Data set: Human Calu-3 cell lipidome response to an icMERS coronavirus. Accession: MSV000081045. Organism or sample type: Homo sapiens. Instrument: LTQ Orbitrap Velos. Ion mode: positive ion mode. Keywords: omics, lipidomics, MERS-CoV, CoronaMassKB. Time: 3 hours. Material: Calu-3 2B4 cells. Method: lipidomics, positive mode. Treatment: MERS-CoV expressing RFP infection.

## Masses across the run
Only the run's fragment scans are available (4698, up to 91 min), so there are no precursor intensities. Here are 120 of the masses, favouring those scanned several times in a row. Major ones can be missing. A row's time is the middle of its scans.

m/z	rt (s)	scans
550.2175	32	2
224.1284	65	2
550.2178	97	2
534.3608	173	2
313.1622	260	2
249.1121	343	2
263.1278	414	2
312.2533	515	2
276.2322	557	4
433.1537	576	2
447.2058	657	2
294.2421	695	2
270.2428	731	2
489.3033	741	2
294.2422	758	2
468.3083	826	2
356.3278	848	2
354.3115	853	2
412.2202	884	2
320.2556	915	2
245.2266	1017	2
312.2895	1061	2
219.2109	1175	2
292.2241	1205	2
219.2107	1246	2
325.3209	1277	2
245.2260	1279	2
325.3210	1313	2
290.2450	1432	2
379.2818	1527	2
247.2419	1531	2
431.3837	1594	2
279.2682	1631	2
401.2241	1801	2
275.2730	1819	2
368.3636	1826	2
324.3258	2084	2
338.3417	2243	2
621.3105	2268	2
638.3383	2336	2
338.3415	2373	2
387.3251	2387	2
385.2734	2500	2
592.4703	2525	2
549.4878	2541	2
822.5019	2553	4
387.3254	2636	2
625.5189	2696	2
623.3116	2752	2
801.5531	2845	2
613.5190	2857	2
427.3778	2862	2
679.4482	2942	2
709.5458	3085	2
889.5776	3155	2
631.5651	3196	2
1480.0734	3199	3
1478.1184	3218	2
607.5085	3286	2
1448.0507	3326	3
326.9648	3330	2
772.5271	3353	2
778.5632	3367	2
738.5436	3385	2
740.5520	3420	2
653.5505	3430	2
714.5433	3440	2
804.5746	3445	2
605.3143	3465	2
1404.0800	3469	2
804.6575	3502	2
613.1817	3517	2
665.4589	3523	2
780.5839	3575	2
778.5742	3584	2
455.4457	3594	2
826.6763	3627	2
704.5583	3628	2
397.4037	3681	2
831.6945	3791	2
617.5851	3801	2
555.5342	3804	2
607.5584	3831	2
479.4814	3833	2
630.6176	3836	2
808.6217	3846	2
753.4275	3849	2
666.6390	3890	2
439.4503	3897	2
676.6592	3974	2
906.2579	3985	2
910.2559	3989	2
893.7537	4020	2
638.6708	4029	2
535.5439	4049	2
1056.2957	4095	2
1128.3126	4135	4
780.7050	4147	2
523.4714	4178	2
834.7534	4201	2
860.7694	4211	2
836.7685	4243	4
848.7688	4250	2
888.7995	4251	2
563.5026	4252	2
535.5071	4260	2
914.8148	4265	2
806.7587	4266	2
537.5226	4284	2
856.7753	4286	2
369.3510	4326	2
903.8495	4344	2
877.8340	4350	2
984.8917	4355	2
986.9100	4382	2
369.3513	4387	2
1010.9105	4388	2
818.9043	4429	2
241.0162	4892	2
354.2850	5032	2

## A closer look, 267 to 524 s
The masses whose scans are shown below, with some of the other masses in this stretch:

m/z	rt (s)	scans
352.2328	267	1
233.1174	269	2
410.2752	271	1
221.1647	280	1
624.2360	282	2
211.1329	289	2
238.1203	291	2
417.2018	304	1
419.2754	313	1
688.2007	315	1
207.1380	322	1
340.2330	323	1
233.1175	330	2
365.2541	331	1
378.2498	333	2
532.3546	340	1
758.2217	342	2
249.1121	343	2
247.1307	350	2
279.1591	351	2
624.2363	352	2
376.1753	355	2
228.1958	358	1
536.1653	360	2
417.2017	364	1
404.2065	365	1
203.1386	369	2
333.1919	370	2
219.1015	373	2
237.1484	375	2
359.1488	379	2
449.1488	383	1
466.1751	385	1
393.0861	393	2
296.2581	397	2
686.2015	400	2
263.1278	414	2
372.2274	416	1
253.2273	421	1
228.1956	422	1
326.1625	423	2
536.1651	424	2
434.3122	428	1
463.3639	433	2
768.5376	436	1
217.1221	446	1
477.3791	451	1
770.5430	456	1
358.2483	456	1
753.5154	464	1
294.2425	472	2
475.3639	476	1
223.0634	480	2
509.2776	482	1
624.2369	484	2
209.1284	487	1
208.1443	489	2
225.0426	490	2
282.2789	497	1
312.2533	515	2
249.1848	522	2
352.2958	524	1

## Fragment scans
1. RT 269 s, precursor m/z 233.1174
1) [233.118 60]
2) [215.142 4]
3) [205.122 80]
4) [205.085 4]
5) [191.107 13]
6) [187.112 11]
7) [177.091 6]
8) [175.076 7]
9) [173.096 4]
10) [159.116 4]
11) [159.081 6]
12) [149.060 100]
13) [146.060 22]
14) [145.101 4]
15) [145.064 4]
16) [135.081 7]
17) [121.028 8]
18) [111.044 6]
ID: The ion is C14H17O3+.
Assigned peaks: 233.118: precursor; 205.122: C13H17O2+ loss of CO; 191.107: C12H15O2+ loss of C2H2O; 187.112: C13H15O+ loss of CH2O2; 177.091: C11H13O2+ loss of C3H4O; 175.076: C11H11O2+ loss of C3H6O; 159.116: C12H15+ loss of C2H2O3; 159.081: C11H11O+ loss of C3H6O2; 149.060: C9H9O2+ loss of C5H8O; 145.101: C11H13+ loss of C3H4O3; 145.064: C10H9O+ loss of C4H8O2; 135.081: C9H11O+ loss of C5H6O2; 121.028: C7H5O2+; 111.044: C6H7O2+

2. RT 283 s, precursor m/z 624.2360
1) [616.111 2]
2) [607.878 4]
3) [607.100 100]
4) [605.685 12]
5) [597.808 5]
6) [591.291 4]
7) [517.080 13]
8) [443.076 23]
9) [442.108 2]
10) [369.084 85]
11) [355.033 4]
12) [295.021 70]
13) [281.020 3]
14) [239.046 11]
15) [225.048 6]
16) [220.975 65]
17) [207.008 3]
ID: Likely siloxane background ion. This scan alone may not settle the call.

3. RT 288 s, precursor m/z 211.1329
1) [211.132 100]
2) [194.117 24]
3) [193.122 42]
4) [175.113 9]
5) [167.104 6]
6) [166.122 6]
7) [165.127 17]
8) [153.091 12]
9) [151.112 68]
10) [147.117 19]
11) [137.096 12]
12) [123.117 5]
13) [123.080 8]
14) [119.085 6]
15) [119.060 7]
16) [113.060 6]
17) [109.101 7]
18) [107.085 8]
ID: C12H19O3+; most likely C12H18O3 as [M+H]+. No structure assigned.
Assigned peaks: 211.132: precursor; 193.122: C12H17O2+ loss of H2O; 175.113: C12H15O+ loss of 2 H2O; 165.127: C11H17O+ loss of CH2O2; 153.091: C9H13O2+ loss of C3H6O; 151.112: C10H15O+ loss of C2H4O2; 147.117: C11H15+ loss of CH2O2 + H2O; 137.096: C9H13O+ loss of C3H6O2; 123.117: C9H15+ loss of C3H4O3; 123.080: C8H11O+ loss of C4H8O2; 119.085: C9H11+ loss of C3H8O3; 113.060: C6H9O2+ loss of C6H10O; 109.101: C8H13+; 107.085: C8H11+
Structure candidates for C12H18O3 [M+H]+, most likely first: 23% Jasmonic acid, CCC=CCC1C(=O)CCC1CC(=O)O; 9% 9-ethyl-6,12-dioxatricyclo[7.2.1.01,7]dodecan-5-one, CCC12CCC3(CCCC(=O)OC3C1)O2; 4% 4a,7,7-trimethyl-4,6,8,8a-tetrahydro-3H-chromene-2,5-dione, CC1(C)CC(=O)C2(C)CCC(=O)OC2C1; 3% 2,5'-dimethyl-5'-vinylhexahydro-2,2'-bifuran-5(2h)-one, C=CC1(C)CCC(C2(C)CCC(=O)O2)O1; 61% other

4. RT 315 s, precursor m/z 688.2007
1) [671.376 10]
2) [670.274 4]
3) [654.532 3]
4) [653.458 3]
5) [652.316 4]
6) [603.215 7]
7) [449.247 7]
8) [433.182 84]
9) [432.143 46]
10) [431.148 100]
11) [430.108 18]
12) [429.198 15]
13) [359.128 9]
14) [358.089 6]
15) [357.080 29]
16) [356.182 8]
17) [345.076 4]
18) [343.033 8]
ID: Tentative formulas, best first: C36H34NO13+, score 0.21. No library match.

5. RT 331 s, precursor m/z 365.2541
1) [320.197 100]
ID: Ion formula probably C18H37O7+. This ion alone may not settle the call. Much of the strong signal is not assigned to this ion.

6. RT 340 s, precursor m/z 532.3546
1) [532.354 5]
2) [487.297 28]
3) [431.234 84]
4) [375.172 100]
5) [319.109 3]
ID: Neutral losses: C2H7N to 487.297. Tentative formulas, best first: C31H51NO4P+, score 0.86. If right, neutral C31H50NO4P, [M+H]+. Assuming C31H51NO4P+: fragment formulas: 487.297 C29H44O4P+, 431.234 C25H36O4P+, 375.172 C21H28O4P+. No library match.

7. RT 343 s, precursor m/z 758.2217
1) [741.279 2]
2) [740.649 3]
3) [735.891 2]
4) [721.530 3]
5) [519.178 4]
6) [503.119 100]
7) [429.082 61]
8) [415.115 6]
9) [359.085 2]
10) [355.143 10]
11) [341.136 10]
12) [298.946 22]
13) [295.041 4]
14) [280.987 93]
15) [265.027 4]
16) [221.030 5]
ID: Likely siloxane background ion. This scan alone may not settle the call.

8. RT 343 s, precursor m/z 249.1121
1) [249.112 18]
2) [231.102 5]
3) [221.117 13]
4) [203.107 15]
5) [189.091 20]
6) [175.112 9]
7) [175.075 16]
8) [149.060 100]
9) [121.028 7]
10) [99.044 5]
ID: The ion is C14H17O4+.
Assigned peaks: 249.112: precursor; 231.102: C14H15O3+ loss of H2O; 221.117: C13H17O3+ loss of CO; 203.107: C13H15O2+ loss of CH2O2; 189.091: C12H13O2+ loss of C2H4O2; 175.112: C12H15O+ loss of C2H2O3; 175.075: C11H11O2+ loss of C3H6O2; 149.060: C9H9O2+; 121.028: C7H5O2+; 99.044: C5H7O2+

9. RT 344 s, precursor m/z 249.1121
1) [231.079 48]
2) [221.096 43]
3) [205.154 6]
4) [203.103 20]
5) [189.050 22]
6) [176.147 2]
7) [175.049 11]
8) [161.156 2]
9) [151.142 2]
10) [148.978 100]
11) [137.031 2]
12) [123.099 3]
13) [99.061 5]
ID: The ion is C14H17O4+. This scan alone may not settle the call. Much of the strong signal is not assigned to this ion.

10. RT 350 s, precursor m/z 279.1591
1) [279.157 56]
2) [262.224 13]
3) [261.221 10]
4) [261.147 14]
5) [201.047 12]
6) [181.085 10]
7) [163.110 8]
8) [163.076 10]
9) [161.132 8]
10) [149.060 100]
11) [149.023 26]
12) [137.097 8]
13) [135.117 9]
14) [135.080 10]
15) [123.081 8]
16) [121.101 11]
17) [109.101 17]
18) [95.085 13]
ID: The ion is C16H23O4+.
Assigned peaks: 279.157: precursor; 181.085: C10H13O3+ loss of C6H10O; 163.076: C10H11O2+; 161.132: C12H17+; 149.060: C9H9O2+; 149.023: C8H5O3+; 137.097: C9H13O+; 135.117: C10H15+; 135.080: C9H11O+; 123.081: C8H11O+; 121.101: C9H13+; 109.101: C8H13+; 95.085: C7H11+

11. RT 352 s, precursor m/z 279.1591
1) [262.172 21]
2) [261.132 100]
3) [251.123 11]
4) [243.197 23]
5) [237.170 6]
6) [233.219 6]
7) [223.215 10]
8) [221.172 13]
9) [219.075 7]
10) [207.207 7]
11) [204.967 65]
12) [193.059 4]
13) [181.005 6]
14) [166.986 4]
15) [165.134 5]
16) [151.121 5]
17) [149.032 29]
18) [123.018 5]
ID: The ion is C16H23O4+. This scan alone may not settle the call. Much of the strong signal is not assigned to this ion.

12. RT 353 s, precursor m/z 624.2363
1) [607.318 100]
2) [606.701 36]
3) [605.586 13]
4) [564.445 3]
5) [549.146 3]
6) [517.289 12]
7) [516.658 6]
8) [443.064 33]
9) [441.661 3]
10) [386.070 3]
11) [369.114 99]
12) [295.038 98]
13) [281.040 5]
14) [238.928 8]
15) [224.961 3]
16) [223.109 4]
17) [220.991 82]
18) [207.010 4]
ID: Likely siloxane background ion. This scan alone may not settle the call.

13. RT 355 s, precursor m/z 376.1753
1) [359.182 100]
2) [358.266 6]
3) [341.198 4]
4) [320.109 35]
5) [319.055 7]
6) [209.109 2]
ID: Ion formula probably C20H26NO6+. This scan alone may not settle the call. Much of the strong signal is not assigned to this ion.

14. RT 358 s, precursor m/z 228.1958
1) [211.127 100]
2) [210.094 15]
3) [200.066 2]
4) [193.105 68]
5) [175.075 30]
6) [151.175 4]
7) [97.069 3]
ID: Ion formula probably C13H26NO2+. This scan alone may not settle the call. Much of the strong signal is not assigned to this ion.

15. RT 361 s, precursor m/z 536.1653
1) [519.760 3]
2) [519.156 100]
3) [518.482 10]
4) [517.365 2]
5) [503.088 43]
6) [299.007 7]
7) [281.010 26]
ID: Likely siloxane background ion. This scan alone may not settle the call.

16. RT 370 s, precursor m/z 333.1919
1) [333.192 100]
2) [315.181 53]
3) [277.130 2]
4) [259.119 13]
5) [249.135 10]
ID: C17H25N4O3+; most likely C17H24N4O3 as [M+H]+. No structure assigned.
Assigned peaks: 333.192: precursor; 315.181: C17H23N4O2+ loss of H2O; 259.119: C13H15N4O2+ loss of C4H10O; 249.135: C12H17N4O2+ loss of C5H8O
Structure candidates for C17H24N4O3 [M+H]+, most likely first: 13% CN(C)c1cc2c(cc1NC(=O)C(C)(C)C)n(C)c(=O)c(=O)n2C; 7% CC(C)c1cnc2c(c1NC(=O)C(C)(C)C)c(=O)n(C)c(=O)n2C; 5% CCCc1cnc2c(c1NC(=O)C(C)(C)C)c(=O)n(C)c(=O)n2C; 75% other

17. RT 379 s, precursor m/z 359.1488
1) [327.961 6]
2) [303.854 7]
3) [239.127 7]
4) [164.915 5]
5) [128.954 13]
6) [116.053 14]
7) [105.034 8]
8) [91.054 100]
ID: The ion is C20H23O6+.
Assigned peaks: 239.127: C13H19O4+; 105.034: C7H5O+; 91.054: C7H7+

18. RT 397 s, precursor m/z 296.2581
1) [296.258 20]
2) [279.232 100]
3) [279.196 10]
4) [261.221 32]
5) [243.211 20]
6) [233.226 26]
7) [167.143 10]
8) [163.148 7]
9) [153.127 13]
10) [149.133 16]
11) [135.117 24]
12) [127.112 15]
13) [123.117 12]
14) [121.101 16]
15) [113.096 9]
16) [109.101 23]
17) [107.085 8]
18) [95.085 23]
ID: The ion is C18H34NO2+.
Assigned peaks: 296.258: precursor; 279.232: C18H31O2+ loss of NH3; 261.221: C18H29O+ loss of H2O + NH3; 243.211: C18H27+ loss of 2 H2O + NH3; 233.226: C17H29+ loss of CH5NO2; 167.143: C11H19O+; 163.148: C12H19+; 153.127: C10H17O+; 149.133: C11H17+; 135.117: C10H15+; 127.112: C8H15O+; 123.117: C9H15+; 121.101: C9H13+; 113.096: C7H13O+; 109.101: C8H13+; 107.085: C8H11+; 95.085: C7H11+

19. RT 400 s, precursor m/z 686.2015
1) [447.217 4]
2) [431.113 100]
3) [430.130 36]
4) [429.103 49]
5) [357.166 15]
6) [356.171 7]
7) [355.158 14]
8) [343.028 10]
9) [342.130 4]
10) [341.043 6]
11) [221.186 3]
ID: Likely siloxane background ion. This scan alone may not settle the call.

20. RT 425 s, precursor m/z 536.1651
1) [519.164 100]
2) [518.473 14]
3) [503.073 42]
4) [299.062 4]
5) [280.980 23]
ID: Likely siloxane background ion. This scan alone may not settle the call.

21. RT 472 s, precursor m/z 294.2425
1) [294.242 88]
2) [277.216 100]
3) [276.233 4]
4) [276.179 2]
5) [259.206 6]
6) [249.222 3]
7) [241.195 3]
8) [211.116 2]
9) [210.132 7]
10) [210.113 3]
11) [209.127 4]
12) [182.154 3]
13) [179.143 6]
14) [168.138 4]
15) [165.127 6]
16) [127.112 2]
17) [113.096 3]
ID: The ion is C18H32NO2+.
Assigned peaks: 294.242: precursor; 277.216: C18H29O2+ loss of NH3; 276.233: C18H30NO+ loss of H2O; 259.206: C18H27O+ loss of H2O + NH3; 179.143: C12H19O+; 165.127: C11H17O+

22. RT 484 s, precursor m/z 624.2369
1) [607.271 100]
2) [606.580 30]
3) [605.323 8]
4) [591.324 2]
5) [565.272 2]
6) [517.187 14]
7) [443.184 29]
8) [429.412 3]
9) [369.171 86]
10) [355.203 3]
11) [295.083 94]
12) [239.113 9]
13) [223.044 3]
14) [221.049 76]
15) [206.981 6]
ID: Likely siloxane background ion. This scan alone may not settle the call.

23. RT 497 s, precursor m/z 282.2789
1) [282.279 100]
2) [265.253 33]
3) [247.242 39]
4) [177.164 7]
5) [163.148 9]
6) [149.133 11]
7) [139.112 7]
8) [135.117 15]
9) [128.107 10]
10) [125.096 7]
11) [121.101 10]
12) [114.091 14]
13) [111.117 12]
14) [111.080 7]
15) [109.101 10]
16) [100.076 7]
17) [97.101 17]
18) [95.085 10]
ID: Lipid FA 18:1 amide (C18H35NO, [M+H]+), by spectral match. Double-bond position and branching are not determined.
Assigned peaks: 282.279: precursor; 265.253: C18H33O+ loss of NH3; 247.242: C18H31+ loss of H2O + NH3; 149.133: C11H17+; 139.112: C9H15O+; 135.117: C10H15+; 128.107: C7H14NO+; 125.096: C8H13O+; 121.101: C9H13+; 114.091: C6H12NO+; 111.117: C8H15+; 111.080: C7H11O+; 109.101: C8H13+; 100.076: C5H10NO+; 97.101: C7H13+; 95.085: C7H11+

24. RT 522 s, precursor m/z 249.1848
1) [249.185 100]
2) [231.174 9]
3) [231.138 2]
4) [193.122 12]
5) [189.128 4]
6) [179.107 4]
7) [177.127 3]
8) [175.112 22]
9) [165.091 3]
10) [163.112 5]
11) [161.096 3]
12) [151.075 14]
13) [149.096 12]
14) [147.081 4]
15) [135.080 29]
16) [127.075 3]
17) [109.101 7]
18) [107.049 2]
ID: The ion is C16H25O2+.
Assigned peaks: 249.185: precursor; 231.174: C16H23O+ loss of H2O; 193.122: C12H17O2+ loss of C4H8; 189.128: C13H17O+ loss of C3H8O; 179.107: C11H15O2+ loss of C5H10; 177.127: C12H17O+ loss of C4H8O; 175.112: C12H15O+ loss of C4H10O; 165.091: C10H13O2+ loss of C6H12; 163.112: C11H15O+ loss of C5H10O; 161.096: C11H13O+ loss of C5H12O; 151.075: C9H11O2+ loss of C7H14; 149.096: C10H13O+; 147.081: C10H11O+; 135.080: C9H11O+; 127.075: C7H11O2+; 109.101: C8H13+; 107.049: C7H7O+

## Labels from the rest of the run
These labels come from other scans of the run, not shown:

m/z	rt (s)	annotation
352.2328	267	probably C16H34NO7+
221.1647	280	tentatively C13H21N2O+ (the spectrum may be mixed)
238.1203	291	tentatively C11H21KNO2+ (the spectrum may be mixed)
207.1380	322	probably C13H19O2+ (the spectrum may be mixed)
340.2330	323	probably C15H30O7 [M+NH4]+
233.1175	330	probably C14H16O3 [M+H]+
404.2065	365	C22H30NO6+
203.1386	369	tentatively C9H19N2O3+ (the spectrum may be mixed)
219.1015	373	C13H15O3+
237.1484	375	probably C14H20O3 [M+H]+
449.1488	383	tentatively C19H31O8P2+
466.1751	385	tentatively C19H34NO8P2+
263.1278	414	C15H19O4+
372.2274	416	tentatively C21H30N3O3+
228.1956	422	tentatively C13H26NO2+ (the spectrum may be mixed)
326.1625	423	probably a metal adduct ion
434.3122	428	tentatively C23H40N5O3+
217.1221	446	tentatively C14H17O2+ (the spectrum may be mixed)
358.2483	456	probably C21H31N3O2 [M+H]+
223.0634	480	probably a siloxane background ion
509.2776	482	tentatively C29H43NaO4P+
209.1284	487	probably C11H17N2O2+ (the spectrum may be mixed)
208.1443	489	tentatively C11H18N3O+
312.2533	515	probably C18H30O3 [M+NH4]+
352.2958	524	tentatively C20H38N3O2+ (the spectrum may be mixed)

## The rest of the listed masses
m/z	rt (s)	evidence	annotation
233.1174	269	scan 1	C14H17O3+
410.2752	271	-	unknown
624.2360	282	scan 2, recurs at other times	probably a siloxane background ion (perhaps background, or a peak's tail)
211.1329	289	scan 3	probably C12H18O3 [M+H]+
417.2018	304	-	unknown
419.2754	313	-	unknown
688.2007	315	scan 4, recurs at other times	unknown (perhaps background, or a peak's tail)
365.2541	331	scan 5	tentatively C18H37O7+ (the spectrum may be mixed)
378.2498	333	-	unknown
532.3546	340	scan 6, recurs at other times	unknown (perhaps background, or a peak's tail)
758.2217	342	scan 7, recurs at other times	probably a siloxane background ion (perhaps background, or a peak's tail)
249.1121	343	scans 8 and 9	C14H17O4+
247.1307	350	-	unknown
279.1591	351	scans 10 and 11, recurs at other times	C16H23O4+ (perhaps background, or a peak's tail)
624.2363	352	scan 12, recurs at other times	probably a siloxane background ion (perhaps background, or a peak's tail)
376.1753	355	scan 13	tentatively C20H26NO6+ (the spectrum may be mixed)
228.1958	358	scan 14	tentatively C13H26NO2+ (the spectrum may be mixed)
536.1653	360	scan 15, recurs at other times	probably a siloxane background ion (perhaps background, or a peak's tail)
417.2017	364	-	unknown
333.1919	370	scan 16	probably C17H24N4O3 [M+H]+
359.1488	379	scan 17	C20H23O6+
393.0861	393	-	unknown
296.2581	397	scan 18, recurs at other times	C18H34NO2+ (perhaps background, or a peak's tail)
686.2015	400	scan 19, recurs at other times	probably a siloxane background ion (perhaps background, or a peak's tail)
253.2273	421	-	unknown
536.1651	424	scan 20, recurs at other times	probably a siloxane background ion (perhaps background, or a peak's tail)
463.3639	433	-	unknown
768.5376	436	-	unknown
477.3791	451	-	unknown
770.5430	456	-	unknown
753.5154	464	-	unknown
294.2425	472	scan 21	C18H32NO2+
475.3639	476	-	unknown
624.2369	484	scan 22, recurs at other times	probably a siloxane background ion (perhaps background, or a peak's tail)
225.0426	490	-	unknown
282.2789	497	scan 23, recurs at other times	putatively FA 18:1 amide, C18H35NO [M+H]+, usually a lab contaminant (perhaps background, or a peak's tail)
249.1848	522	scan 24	C16H25O2+